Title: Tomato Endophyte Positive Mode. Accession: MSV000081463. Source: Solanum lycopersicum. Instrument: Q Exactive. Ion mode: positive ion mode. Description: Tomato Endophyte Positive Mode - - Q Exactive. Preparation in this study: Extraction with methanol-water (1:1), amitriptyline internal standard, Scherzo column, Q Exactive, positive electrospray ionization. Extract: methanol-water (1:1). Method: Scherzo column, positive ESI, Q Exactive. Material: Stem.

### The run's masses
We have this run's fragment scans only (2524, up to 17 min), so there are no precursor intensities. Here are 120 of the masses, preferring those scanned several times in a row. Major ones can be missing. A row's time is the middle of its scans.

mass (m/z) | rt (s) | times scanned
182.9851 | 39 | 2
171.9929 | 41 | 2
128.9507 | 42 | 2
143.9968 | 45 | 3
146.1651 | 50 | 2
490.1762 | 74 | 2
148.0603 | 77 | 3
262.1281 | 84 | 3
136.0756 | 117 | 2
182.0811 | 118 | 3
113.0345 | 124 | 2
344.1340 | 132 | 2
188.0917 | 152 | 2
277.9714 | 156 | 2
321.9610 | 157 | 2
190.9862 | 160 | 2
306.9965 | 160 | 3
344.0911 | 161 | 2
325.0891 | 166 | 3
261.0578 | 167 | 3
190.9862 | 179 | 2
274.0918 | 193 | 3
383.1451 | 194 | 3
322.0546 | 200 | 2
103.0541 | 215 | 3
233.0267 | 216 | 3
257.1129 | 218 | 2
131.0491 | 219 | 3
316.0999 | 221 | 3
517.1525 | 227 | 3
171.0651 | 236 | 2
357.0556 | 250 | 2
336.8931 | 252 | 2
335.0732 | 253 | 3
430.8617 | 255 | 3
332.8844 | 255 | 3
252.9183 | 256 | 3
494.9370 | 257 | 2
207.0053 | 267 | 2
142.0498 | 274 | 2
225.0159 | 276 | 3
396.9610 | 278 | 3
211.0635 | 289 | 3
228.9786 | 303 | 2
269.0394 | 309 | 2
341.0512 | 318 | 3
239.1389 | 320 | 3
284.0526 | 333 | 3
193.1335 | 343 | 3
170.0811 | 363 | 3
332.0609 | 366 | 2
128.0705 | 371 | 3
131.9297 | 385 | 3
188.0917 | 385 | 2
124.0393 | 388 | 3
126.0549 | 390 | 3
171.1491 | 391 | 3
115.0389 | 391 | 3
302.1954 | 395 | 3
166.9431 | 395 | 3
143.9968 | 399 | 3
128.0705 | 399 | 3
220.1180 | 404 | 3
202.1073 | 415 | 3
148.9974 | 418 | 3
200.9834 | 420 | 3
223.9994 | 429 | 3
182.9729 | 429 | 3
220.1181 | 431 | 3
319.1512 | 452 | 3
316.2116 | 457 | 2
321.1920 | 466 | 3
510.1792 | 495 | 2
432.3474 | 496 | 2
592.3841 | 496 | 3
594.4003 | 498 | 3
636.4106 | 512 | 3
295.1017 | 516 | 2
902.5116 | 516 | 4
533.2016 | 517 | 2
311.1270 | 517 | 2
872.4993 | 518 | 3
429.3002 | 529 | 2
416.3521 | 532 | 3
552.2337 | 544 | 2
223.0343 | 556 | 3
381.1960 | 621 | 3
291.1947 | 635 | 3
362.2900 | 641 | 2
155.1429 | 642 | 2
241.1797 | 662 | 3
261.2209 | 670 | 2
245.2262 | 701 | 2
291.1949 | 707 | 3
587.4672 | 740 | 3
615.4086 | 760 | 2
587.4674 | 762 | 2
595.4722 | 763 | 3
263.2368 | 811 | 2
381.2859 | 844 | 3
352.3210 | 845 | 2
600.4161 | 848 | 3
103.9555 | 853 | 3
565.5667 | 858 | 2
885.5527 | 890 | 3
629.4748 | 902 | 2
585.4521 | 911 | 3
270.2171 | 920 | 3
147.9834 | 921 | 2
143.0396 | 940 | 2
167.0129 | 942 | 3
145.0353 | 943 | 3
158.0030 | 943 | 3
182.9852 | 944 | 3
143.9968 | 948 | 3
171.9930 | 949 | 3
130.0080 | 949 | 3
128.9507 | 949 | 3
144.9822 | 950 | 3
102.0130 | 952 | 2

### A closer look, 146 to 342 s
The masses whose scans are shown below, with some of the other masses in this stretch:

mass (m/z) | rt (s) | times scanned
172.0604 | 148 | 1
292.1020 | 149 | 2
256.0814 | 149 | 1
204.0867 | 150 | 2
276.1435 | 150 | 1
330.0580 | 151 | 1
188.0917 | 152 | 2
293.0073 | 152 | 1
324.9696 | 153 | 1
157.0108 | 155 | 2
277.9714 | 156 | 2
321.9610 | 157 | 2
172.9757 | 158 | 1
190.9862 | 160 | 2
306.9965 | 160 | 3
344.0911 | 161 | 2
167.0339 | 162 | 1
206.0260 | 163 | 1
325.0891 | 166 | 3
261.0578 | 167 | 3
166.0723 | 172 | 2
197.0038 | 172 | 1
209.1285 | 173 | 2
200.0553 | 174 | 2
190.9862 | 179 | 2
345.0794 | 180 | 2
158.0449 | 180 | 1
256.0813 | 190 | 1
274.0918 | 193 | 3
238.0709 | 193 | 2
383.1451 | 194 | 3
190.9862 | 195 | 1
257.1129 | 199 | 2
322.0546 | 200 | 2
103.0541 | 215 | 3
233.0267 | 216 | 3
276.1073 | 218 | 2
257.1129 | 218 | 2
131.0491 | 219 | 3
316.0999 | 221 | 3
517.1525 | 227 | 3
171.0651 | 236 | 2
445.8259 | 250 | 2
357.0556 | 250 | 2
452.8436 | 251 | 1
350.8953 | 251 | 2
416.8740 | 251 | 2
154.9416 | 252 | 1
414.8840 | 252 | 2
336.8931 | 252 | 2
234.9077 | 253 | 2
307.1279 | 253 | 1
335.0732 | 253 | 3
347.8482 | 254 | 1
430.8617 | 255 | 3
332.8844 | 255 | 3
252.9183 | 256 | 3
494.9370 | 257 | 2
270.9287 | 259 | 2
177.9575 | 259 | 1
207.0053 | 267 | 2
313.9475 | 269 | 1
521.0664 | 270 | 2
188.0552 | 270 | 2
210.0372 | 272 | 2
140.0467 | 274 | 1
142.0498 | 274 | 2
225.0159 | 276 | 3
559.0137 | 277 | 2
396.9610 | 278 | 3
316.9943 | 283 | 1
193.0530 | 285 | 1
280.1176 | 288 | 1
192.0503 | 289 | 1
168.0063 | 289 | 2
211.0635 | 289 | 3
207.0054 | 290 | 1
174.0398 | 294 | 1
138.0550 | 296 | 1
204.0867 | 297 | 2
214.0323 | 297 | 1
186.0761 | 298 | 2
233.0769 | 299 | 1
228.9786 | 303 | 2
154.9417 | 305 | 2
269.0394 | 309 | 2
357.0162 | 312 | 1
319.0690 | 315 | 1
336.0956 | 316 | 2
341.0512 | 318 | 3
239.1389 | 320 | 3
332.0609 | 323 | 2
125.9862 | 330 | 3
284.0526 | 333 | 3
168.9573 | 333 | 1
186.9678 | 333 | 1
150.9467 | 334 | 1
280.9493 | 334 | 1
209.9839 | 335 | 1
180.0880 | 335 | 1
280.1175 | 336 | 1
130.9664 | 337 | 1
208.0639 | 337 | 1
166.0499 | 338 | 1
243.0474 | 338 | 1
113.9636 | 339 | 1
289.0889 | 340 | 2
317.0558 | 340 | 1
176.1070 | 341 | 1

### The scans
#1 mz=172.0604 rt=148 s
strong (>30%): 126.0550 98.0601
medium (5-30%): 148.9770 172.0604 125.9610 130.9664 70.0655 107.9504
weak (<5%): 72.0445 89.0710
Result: Ion formula C7H10NO4+; adduct and structure open. (p = 1.00).
Peak assignments:
172.0604 = C7H10NO4+ (precursor)
126.0550 = C6H8NO2+ loss of CH2O2
98.0601 = C5H8NO+ loss of C2H2O3
70.0655 = C4H8N+ loss of C3H2O4

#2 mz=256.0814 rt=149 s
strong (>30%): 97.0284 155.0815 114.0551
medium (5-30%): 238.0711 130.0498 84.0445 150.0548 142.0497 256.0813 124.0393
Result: Ion formula C11H14NO6+; adduct and structure open. (p = 0.99).
Peak assignments:
256.0813 = C11H14NO6+ (precursor)
238.0711 = C11H12NO5+ loss of H2O
150.0548 = C8H8NO2+ loss of C3H6O4
142.0497 = C6H8NO3+ loss of C5H6O3
130.0498 = C5H8NO3+ loss of C6H6O3
124.0393 = C6H6NO2+ loss of C5H8O4
114.0551 = C5H8NO2+ loss of C6H6O4
97.0284 = C5H5O2+ loss of C6H9NO4
84.0445 = C4H6NO+ loss of C7H8O5

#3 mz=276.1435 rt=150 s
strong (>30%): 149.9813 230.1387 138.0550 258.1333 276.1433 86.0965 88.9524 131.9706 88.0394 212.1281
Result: Best ion formula, uncertain: C12H22NO6+. (p = 0.74).
Peak assignments:
276.1433 = C12H22NO6+ (precursor)
258.1333 = C12H20NO5+ loss of H2O
230.1387 = C11H20NO4+ loss of CH2O2
212.1281 = C11H18NO3+ loss of CH2O2 + H2O
138.0550 = C7H8NO2+
88.0394 = C3H6NO2+ loss of C9H16O4
86.0965 = C5H12N+ loss of C7H10O6
Chance of each structure for C12H23NO7 [M+H-H2O]+:
CC(C)CC(NCC(=O)C(O)C(O)C(O)CO)C(=O)O, p=0.14
not listed, p=0.86

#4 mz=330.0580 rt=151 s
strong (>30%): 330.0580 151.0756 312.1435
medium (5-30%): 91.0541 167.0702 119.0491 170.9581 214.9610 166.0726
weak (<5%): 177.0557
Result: Best ion formula, uncertain: C11H17KNO8+. Another ion of the same compound would help confirm this. (p = 0.89).
Peak assignments:
330.0580 = C11H17KNO8+ (precursor)
167.0702 = C9H11O3+ loss of C2H6KNO5
151.0756 = C9H11O2+ loss of C2H6KNO6
119.0491 = C8H7O+
91.0541 = C7H7+

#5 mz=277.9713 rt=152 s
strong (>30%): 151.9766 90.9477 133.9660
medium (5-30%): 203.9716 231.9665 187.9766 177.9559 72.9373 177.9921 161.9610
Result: Reads as inorganic or metal-containing ion. (p = 0.80)

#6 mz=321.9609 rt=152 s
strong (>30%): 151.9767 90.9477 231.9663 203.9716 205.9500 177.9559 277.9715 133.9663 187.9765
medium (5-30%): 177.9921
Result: Reads as inorganic or metal-containing ion. (p = 0.80)

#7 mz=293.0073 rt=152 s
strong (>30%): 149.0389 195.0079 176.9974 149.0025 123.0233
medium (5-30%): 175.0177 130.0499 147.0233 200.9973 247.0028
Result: Losses from the precursor: CH2O2 to 247.0028. By mass alone: 130.0499 C5H8NO3+. No confident formula. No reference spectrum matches.

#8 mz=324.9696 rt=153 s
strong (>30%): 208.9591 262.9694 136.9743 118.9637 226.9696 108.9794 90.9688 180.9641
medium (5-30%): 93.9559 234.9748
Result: Reads as inorganic or metal-containing ion. (p = 0.80)

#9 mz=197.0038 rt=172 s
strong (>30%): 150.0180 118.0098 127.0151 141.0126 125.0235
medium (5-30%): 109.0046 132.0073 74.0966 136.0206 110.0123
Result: By mass alone: 125.0235 C6H5O3+. No confident formula. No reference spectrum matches.

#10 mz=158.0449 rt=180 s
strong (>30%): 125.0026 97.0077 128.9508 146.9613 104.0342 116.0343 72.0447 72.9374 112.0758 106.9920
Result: Best ion formula, uncertain: C6H8NO4+. Much of the strong signal is not assigned to this ion.

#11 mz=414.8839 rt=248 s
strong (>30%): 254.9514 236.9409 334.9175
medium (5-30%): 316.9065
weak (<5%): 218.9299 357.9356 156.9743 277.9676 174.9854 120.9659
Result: Reads as inorganic or metal-containing ion. (p = 0.80)

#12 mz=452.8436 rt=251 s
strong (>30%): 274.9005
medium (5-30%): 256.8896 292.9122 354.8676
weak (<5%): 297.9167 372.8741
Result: Reads as inorganic or metal-containing ion. (p = 0.80)

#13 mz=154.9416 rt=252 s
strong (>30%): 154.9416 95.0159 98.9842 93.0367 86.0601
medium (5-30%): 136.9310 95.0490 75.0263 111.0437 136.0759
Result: Losses from the precursor: H2O to 136.9310. No confident formula. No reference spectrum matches.

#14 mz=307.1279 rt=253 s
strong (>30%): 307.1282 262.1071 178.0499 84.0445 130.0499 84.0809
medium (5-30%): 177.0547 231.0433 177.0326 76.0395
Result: Losses from the precursor: CH3NO to 262.1071. Candidate ion formulas, none certain: C15H19N2O5+, score 0.66. Top candidate: [M+H]+ of C15H18N2O5. Assuming C15H19N2O5+: assigned product ions: 262.1071 C14H16NO4+, 178.0499 C9H8NO3+, 177.0547 C10H9O3+, 130.0499 C5H8NO3+, 84.0809 C5H10N+, 84.0445 C4H6NO+, 76.0395 C2H6NO2+. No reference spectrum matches.

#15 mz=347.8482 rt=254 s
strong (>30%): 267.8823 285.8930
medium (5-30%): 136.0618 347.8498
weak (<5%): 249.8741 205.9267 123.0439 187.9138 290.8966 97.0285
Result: Reads as inorganic or metal-containing ion. (p = 0.80)

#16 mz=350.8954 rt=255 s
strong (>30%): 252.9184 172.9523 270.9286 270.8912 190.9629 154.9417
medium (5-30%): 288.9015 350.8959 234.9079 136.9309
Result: Reads as inorganic or metal-containing ion. (p = 0.80)

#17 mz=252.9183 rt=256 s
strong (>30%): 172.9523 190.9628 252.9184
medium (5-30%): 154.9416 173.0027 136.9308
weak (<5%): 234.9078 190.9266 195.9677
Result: Reads as inorganic or metal-containing ion. (p = 0.80)

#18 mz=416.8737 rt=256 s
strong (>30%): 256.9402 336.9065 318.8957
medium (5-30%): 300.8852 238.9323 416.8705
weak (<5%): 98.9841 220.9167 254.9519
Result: Reads as inorganic or metal-containing ion. (p = 0.80)

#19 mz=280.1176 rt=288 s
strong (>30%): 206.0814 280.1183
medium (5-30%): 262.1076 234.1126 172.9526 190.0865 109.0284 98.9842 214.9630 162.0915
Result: Ion formula C14H18NO5+; adduct and structure open. (p = 0.99).
Peak assignments:
280.1183 = C14H18NO5+ (precursor)
262.1076 = C14H16NO4+ loss of H2O
234.1126 = C13H16NO3+ loss of CH2O2
206.0814 = C11H12NO3+ loss of C3H6O2
190.0865 = C11H12NO2+ loss of C3H6O3
162.0915 = C10H12NO+ loss of C4H6O4
109.0284 = C6H5O2+ loss of C8H13NO3

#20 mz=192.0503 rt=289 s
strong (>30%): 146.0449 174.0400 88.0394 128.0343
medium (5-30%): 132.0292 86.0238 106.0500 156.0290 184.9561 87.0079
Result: C6H10NO6+; most likely C6H9NO6 as [M+H]+. No structure assigned. (p = 0.98).
Peak assignments:
174.0400 = C6H8NO5+ loss of H2O
156.0290 = C6H6NO4+ loss of 2 H2O
146.0449 = C5H8NO4+ loss of CH2O2
132.0292 = C4H6NO4+ loss of C2H4O2
128.0343 = C5H6NO3+ loss of CH2O2 + H2O
106.0500 = C3H8NO3+ loss of C3H2O3
88.0394 = C3H6NO2+ loss of C3H4O4
87.0079 = C3H3O3+ loss of C3H7NO3
86.0238 = C3H4NO2+ loss of C3H6O4
Chance of each structure for C6H9NO6 [M+H]+:
2-amino-3-(2-carboxyacetyl)oxypropanoic acid, NC(COC(=O)CC(=O)O)C(=O)O, p=0.23
O=C(O)CC(=O)NC(CO)C(=O)O (in silico), p=0.09
not listed, p=0.68

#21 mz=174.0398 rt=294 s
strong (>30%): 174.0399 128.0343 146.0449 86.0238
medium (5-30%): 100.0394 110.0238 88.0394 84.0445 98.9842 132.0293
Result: Ion formula C6H8NO5+; adduct and structure open. (p = 1.00).
Peak assignments:
174.0399 = C6H8NO5+ (precursor)
146.0449 = C5H8NO4+ loss of CO
132.0293 = C4H6NO4+ loss of C2H2O
128.0343 = C5H6NO3+ loss of CH2O2
110.0238 = C5H4NO2+ loss of CH2O2 + H2O
100.0394 = C4H6NO2+ loss of C2H2O3
88.0394 = C3H6NO2+ loss of C3H2O3
86.0238 = C3H4NO2+ loss of C3H4O3
84.0445 = C4H6NO+ loss of C2H2O4
Chance of each structure for C6H9NO6 [M+H-H2O]+:
2-amino-3-(2-carboxyacetyl)oxypropanoic acid, NC(COC(=O)CC(=O)O)C(=O)O, p=0.26
O=C(O)CC(=O)NC(CO)C(=O)O (in silico), p=0.07
not listed, p=0.67

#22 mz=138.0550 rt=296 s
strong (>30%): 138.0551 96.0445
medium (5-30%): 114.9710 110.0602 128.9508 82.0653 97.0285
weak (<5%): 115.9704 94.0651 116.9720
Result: Ion formula C7H8NO2+; adduct and structure open. (p = 0.99).
Peak assignments:
138.0551 = C7H8NO2+ (precursor)
110.0602 = C6H8NO+ loss of CO
97.0285 = C5H5O2+ loss of C2H3N
96.0445 = C5H6NO+ loss of C2H2O
82.0653 = C5H8N+ loss of C2O2
Chance of each structure for C7H9NO3 [M+H-H2O]+:
3-(2H-oxazin-4-yl)propanoic acid, O=C(O)CCC1=CNOC=C1, p=0.06
5-acetamidopenta-2,4-dienoic acid, CC(=O)NC=CC=CC(=O)O, p=0.05
not listed, p=0.89

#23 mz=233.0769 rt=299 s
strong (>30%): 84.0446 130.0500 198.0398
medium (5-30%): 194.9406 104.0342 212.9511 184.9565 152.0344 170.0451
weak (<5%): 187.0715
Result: C8H13N2O6+; most likely C8H12N2O6 as [M+H]+. No structure assigned. (p = 0.99).
Peak assignments:
198.0398 = C8H8NO5+ loss of H2O + NH3
170.0451 = C7H8NO4+ loss of CH5NO2
152.0344 = C7H6NO3+
130.0500 = C5H8NO3+ loss of C3H5NO3
104.0342 = C3H6NO3+ loss of C5H7NO3
84.0446 = C4H6NO+ loss of C4H7NO5
Chance of each structure for C8H12N2O6 [M+H]+:
5-amino-2-[(2-carboxyacetyl)amino]-5-oxopentanoic acid, NC(=O)CCC(NC(=O)CC(=O)O)C(=O)O (in silico), p=0.19
not listed, p=0.81

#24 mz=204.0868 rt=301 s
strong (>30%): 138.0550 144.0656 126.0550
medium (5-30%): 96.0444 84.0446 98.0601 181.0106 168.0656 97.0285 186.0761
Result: N-acetylglucosamine, C8H15NO6, [M+H-H2O]+, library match (level 2). SMILES CC(=O)NC1C(O)OC(CO)C(O)C1O The spectrum does not separate it from N-Acetyl-D-Mannosamine (CC(=O)NC(C=O)C(O)C(O)C(O)CO).
Peak assignments:
186.0761 = C8H12NO4+ loss of H2O
168.0656 = C8H10NO3+ loss of 2 H2O
144.0656 = C6H10NO3+ loss of C2H4O2
138.0550 = C7H8NO2+
126.0550 = C6H8NO2+ loss of C2H6O3
98.0601 = C5H8NO+ loss of C3H6O4
97.0285 = C5H5O2+ loss of C3H9NO3
96.0444 = C5H6NO+ loss of C3H8O4
84.0446 = C4H6NO+ loss of C4H8O4

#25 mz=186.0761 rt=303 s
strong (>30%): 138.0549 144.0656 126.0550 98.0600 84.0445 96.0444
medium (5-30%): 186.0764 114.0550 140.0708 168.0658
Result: Ion formula C8H12NO4+; adduct and structure open. (p = 1.00).
Peak assignments:
186.0764 = C8H12NO4+ (precursor)
168.0658 = C8H10NO3+ loss of H2O
144.0656 = C6H10NO3+ loss of C2H2O
140.0708 = C7H10NO2+ loss of CH2O2
138.0549 = C7H8NO2+ loss of CH4O2
126.0550 = C6H8NO2+ loss of C2H4O2
114.0550 = C5H8NO2+ loss of C3H4O2
98.0600 = C5H8NO+ loss of C3H4O3
96.0444 = C5H6NO+ loss of C3H6O3
84.0445 = C4H6NO+ loss of C4H6O3

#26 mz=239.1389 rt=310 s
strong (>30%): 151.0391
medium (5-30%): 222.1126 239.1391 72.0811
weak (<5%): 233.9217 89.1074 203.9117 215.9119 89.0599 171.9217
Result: C12H19N2O3+; most likely C12H18N2O3 as [M+H]+. No structure assigned. (p = 0.99).
Peak assignments:
239.1391 = C12H19N2O3+ (precursor)
222.1126 = C12H16NO3+ loss of NH3
151.0391 = C8H7O3+ loss of C4H12N2
72.0811 = C4H10N+ loss of C8H9NO3
Chance of each structure for C12H18N2O3 [M+H]+:
COc1cc(C(=O)NCCCCN)ccc1O (in silico), p=0.21
not listed, p=0.79

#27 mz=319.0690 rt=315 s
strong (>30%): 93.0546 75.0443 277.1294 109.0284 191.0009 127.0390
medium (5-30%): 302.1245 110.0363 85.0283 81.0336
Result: Tentatively O=S(=O)(O)CC1OC(OCC(O)CO)C(O)C(O)C1O or a related isomer (C9H18O10S, [M+H]+). (p = 0.51).
Peak assignments:
191.0009 = C6H7O5S+
127.0390 = C6H7O3+
110.0363 = C6H6O2+•
109.0284 = C6H5O2+
93.0546 = C3H9O3+
85.0283 = C4H5O2+
81.0336 = C5H5O+
75.0443 = C3H7O2+

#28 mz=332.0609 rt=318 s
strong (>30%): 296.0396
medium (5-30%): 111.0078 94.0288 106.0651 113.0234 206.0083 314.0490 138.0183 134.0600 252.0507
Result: Ion formula C12H14NO10+; adduct and structure open. (p = 0.92).
Peak assignments:
296.0396 = C12H10NO8+ loss of 2 H2O
252.0507 = C11H10NO6+ loss of CH4O4
138.0183 = C6H4NO3+ loss of C6H10O7
134.0600 = C8H8NO+ loss of C4H6O9
113.0234 = C5H5O3+
111.0078 = C5H3O3+
106.0651 = C7H8N+
94.0288 = C5H4NO+

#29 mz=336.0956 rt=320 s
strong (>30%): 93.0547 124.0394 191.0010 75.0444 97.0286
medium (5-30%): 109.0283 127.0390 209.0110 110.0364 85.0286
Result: Comes out with scan 27, and the two masses fit one molecule, C9H18O10S, as [M+H]+ there and [M+NH4]+ here. That would make the ion C9H22NO10S+.
Peak assignments:
209.0110 = C6H9O6S+
191.0010 = C6H7O5S+
127.0390 = C6H7O3+
110.0364 = C6H6O2+•
109.0283 = C6H5O2+
97.0286 = C5H5O2+
93.0547 = C3H9O3+
85.0286 = C4H5O2+
75.0444 = C3H7O2+

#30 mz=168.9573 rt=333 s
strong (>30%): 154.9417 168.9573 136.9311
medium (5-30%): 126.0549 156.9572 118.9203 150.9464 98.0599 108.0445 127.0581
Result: Reads as metal adduct ion. (p = 0.84)

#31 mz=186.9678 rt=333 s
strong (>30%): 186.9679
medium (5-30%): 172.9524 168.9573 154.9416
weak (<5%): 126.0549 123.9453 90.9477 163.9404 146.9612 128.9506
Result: Reads as inorganic or metal-containing ion. (p = 0.80)

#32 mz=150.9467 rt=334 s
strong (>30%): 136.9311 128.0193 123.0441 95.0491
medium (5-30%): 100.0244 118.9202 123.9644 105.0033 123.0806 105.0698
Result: Losses from the precursor: CH4O to 118.9202. No confident formula. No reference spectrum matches.

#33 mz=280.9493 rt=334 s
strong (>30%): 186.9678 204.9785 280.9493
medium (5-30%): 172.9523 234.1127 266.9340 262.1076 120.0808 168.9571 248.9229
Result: Reads as inorganic or metal-containing ion. A better scan would help confirm this. (p = 0.78)

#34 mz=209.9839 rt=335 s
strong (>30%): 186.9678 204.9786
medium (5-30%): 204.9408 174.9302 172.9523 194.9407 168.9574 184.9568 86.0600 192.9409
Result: Reads as inorganic or metal-containing ion. (p = 0.80)

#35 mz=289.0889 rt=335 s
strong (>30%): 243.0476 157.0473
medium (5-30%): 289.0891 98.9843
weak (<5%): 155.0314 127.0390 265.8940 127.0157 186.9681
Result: C10H18NaO8+; most likely C10H18O8 as [M+Na]+. No structure assigned. (p = 0.78).
Peak assignments:
289.0891 = C10H18NaO8+ (precursor)
243.0476 = C8H12NaO7+ loss of C2H6O
157.0473 = C5H10NaO4+ loss of C5H8O4

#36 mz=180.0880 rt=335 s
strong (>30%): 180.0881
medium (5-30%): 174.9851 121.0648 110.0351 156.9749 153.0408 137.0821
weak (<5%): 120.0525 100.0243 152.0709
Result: C7H10N5O+; most likely C7H9N5O as [M+H]+. No structure assigned.

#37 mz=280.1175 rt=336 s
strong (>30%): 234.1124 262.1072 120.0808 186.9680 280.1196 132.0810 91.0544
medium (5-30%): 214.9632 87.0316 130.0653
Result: Best ion formula, uncertain: C14H18NO5+. (p = 0.75). Class: Carboxylic acids and derivatives.
Peak assignments:
280.1196 = C14H18NO5+ (precursor)
262.1072 = C14H16NO4+ loss of H2O
234.1124 = C13H16NO3+ loss of CH2O2
132.0810 = C9H10N+ loss of C5H8O5
130.0653 = C9H8N+ loss of C5H10O5
120.0808 = C8H10N+ loss of C6H8O5
91.0544 = C7H7+ loss of C7H11NO5
Chance of each structure for C14H19NO6 [M+H-H2O]+:
O=C(O)C(Cc1ccccc1)NCC(=O)C(O)C(O)CO, p=0.10
O=C(O)C(Cc1ccccc1)NCC1(O)OCC(O)C1O, p=0.09
not listed, p=0.81

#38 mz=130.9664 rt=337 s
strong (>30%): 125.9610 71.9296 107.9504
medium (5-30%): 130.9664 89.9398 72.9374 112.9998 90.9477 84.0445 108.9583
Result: Reads as inorganic or metal-containing ion. (p = 0.80)

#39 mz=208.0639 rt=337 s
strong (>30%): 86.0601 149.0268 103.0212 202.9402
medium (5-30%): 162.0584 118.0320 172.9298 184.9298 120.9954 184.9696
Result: C7H14NO4S+; most likely C7H13NO4S as [M+H]+. No structure assigned. (p = 0.97).
Peak assignments:
162.0584 = C6H12NO2S+ loss of CH2O2
149.0268 = C5H9O3S+ loss of C2H5NO
120.9954 = C3H5O3S+ loss of C4H9NO
118.0320 = C4H8NOS+ loss of C3H6O3
103.0212 = C4H7OS+ loss of C3H7NO3
86.0601 = C4H8NO+ loss of C3H6O3S
Chance of each structure for C7H13NO4S [M+H]+:
CC(=O)NCCSCC(O)C(=O)O (in silico), p=0.17
S-(2-Hydroxyethyl)-N-acetyl-cysteine, CC(=O)NC(CSCCO)C(=O)O, p=0.04
not listed, p=0.79

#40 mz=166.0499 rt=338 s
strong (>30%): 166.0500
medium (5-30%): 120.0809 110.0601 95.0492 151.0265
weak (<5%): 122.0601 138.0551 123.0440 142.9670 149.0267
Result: C8H8NO3+; most likely C8H7NO3 as [M+H]+. No structure assigned. (p = 0.87).
Peak assignments:
166.0500 = C8H8NO3+ (precursor)
151.0265 = C7H5NO3+•
138.0551 = C7H8NO2+ loss of CO
123.0440 = C7H7O2+ loss of HNCO
122.0601 = C7H8NO+ loss of CO2
110.0601 = C6H8NO+ loss of C2O2
95.0492 = C6H7O+ loss of C2HNO2
Chance of each structure for C8H7NO3 [M+H]+:
Coixol, COc1ccc2nc(O)oc2c1, p=0.45
5-methoxy-3H-1,3-benzoxazol-2-one, COc1ccc2oc(=O)[nH]c2c1, p=0.11
not listed, p=0.44

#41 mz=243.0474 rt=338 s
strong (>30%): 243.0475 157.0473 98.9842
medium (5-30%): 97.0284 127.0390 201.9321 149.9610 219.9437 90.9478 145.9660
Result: Best ion formula, uncertain: C8H12NaO7+. (p = 0.79).
Peak assignments:
243.0475 = C8H12NaO7+ (precursor)
157.0473 = C5H10NaO4+ loss of C3H2O3
127.0390 = C6H7O3+ loss of C2H5NaO4
97.0284 = C5H5O2+ loss of C3H7NaO5

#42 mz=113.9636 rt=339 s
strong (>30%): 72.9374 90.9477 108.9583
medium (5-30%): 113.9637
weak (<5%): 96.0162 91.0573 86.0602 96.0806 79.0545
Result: Likely iron adduct ion: FeC2H4NO+. (p = 0.97)

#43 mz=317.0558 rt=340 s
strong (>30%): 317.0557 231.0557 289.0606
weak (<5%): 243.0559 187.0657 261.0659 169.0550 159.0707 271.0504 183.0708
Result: Losses from the precursor: CO to 289.0606, C3H2O3 to 231.0557. Candidate ion formulas, none certain: C10H13N4O6S+, score 0.17. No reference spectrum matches.

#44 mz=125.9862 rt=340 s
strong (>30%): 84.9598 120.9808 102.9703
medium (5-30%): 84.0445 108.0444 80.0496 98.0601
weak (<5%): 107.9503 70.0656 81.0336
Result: Likely calcium adduct ion: CaC3H4NO2+. (p = 0.65)

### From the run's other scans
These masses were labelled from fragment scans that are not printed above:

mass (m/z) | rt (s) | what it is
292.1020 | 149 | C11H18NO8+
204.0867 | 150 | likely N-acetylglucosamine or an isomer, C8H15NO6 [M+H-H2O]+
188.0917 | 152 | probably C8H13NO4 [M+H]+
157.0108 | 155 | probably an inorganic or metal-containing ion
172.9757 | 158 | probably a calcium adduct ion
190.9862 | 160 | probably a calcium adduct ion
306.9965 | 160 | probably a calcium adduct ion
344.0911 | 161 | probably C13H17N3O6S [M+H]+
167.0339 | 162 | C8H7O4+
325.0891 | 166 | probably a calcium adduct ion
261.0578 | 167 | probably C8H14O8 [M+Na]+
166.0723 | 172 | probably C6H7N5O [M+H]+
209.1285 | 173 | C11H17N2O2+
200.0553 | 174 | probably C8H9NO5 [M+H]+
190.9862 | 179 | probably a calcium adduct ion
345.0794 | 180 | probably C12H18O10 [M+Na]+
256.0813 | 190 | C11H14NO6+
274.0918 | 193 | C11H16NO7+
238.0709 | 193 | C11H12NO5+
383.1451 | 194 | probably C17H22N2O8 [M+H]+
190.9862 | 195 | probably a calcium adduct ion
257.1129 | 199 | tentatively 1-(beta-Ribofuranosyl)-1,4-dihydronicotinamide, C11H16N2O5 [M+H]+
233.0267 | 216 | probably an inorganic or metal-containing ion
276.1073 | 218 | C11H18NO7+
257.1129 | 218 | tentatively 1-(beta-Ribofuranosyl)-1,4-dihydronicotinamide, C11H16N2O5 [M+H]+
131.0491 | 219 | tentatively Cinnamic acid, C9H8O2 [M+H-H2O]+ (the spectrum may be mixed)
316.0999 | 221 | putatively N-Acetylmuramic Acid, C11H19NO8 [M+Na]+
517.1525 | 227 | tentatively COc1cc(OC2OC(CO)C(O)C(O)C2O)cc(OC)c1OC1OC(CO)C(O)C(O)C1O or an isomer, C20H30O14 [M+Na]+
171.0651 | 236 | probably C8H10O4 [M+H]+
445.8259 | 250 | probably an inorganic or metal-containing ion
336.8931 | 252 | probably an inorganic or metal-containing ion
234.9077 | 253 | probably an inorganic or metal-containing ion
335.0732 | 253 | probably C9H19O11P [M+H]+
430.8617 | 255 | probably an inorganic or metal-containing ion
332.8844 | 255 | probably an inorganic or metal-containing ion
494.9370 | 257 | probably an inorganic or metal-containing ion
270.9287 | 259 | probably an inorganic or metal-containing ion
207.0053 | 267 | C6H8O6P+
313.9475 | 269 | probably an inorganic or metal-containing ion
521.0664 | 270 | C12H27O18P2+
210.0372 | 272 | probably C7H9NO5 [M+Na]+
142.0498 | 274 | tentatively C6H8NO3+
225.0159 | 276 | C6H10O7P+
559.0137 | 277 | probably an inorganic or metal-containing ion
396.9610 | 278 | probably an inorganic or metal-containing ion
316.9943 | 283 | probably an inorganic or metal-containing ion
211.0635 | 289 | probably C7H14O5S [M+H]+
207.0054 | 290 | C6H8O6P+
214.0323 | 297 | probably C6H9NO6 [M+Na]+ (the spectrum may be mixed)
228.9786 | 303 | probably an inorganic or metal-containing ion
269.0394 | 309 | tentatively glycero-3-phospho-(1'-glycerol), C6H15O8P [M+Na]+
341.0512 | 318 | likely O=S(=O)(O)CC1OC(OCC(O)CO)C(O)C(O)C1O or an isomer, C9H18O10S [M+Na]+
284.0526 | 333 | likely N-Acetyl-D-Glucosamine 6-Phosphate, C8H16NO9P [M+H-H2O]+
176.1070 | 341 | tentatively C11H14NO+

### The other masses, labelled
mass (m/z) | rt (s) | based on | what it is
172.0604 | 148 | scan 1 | C7H10NO4+
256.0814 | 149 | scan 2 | C11H14NO6+
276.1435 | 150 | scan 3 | tentatively C12H22NO6+
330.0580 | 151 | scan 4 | tentatively C11H17KNO8+
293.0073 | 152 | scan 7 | unknown
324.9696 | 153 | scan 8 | probably an inorganic or metal-containing ion
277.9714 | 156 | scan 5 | probably an inorganic or metal-containing ion
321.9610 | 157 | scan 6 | probably an inorganic or metal-containing ion
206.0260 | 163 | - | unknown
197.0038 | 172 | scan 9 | unknown
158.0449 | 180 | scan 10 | tentatively C6H8NO4+ (the spectrum may be mixed)
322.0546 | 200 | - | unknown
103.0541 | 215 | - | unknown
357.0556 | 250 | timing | probably [M+Na]+ of the molecule that gives 335.0732 (C9H19O11P)
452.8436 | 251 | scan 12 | probably an inorganic or metal-containing ion
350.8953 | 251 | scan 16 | probably an inorganic or metal-containing ion
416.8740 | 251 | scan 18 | probably an inorganic or metal-containing ion
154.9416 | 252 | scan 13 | unknown
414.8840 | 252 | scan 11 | probably an inorganic or metal-containing ion
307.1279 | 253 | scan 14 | unknown
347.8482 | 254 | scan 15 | probably an inorganic or metal-containing ion
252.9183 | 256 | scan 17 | probably an inorganic or metal-containing ion
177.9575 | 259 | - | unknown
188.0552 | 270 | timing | probably [M+H]+ of the molecule that gives 210.0372 (C7H9NO5)
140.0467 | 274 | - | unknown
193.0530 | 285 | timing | probably [M+H-H2O]+ of the molecule that gives 211.0635 (C7H14O5S)
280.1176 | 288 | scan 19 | C14H18NO5+
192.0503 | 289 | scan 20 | probably C6H9NO6 [M+H]+
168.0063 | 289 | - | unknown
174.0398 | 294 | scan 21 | C6H8NO5+
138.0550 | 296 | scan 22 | C7H8NO2+
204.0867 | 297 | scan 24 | putatively N-acetylglucosamine or an isomer, C8H15NO6 [M+H-H2O]+
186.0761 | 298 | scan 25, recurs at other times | C8H12NO4+ (perhaps background, or a peak's tail)
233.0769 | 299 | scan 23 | probably C8H12N2O6 [M+H]+
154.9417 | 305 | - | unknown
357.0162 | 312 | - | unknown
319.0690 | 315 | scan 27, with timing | probably [M+H]+ of the molecule that gives 341.0512 (likely O=S(=O)(O)CC1OC(OCC(O)CO)C(O)C(O)C1O or an isomer)
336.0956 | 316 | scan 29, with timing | probably [M+NH4]+ of the molecule that gives 341.0512 (likely O=S(=O)(O)CC1OC(OCC(O)CO)C(O)C(O)C1O or an isomer)
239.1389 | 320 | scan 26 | probably C12H18N2O3 [M+H]+
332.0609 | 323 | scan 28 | C12H14NO10+
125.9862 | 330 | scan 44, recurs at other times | probably a calcium adduct ion (perhaps background, or a peak's tail)
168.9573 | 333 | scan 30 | probably a metal adduct ion
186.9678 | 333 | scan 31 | probably an inorganic or metal-containing ion
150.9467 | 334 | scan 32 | unknown
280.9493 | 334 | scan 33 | probably an inorganic or metal-containing ion
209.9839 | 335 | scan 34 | probably an inorganic or metal-containing ion
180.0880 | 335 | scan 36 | probably C7H9N5O [M+H]+
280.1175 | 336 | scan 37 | tentatively C14H18NO5+
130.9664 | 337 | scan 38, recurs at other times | probably an inorganic or metal-containing ion (perhaps background, or a peak's tail)
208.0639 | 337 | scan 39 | probably C7H13NO4S [M+H]+
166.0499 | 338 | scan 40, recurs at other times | probably C8H7NO3 [M+H]+ (perhaps background, or a peak's tail)
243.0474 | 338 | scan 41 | tentatively C8H12NaO7+
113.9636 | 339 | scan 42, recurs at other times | probably an iron adduct ion (perhaps background, or a peak's tail)
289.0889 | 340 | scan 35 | probably C10H18O8 [M+Na]+
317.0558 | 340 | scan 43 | unknown

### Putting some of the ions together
- At 253 s, 2 masses probably come from one molecule, C9H19O11P: 335.0732 [M+H]+ and 357.0556 [M+Na]+.
- At 272 s, 2 masses probably come from one molecule, C7H9NO5: 210.0372 [M+Na]+ and 188.0552 [M+H]+.
- At 289 s, 2 masses probably come from one molecule, C7H14O5S: 211.0635 [M+H]+ and 193.0530 [M+H-H2O]+.
- At 318 s, 3 masses probably come from one molecule, likely O=S(=O)(O)CC1OC(OCC(O)CO)C(O)C(O)C1O or an isomer (C9H18O10S): 341.0512 [M+Na]+, 319.0690 [M+H]+ and 336.0956 [M+NH4]+.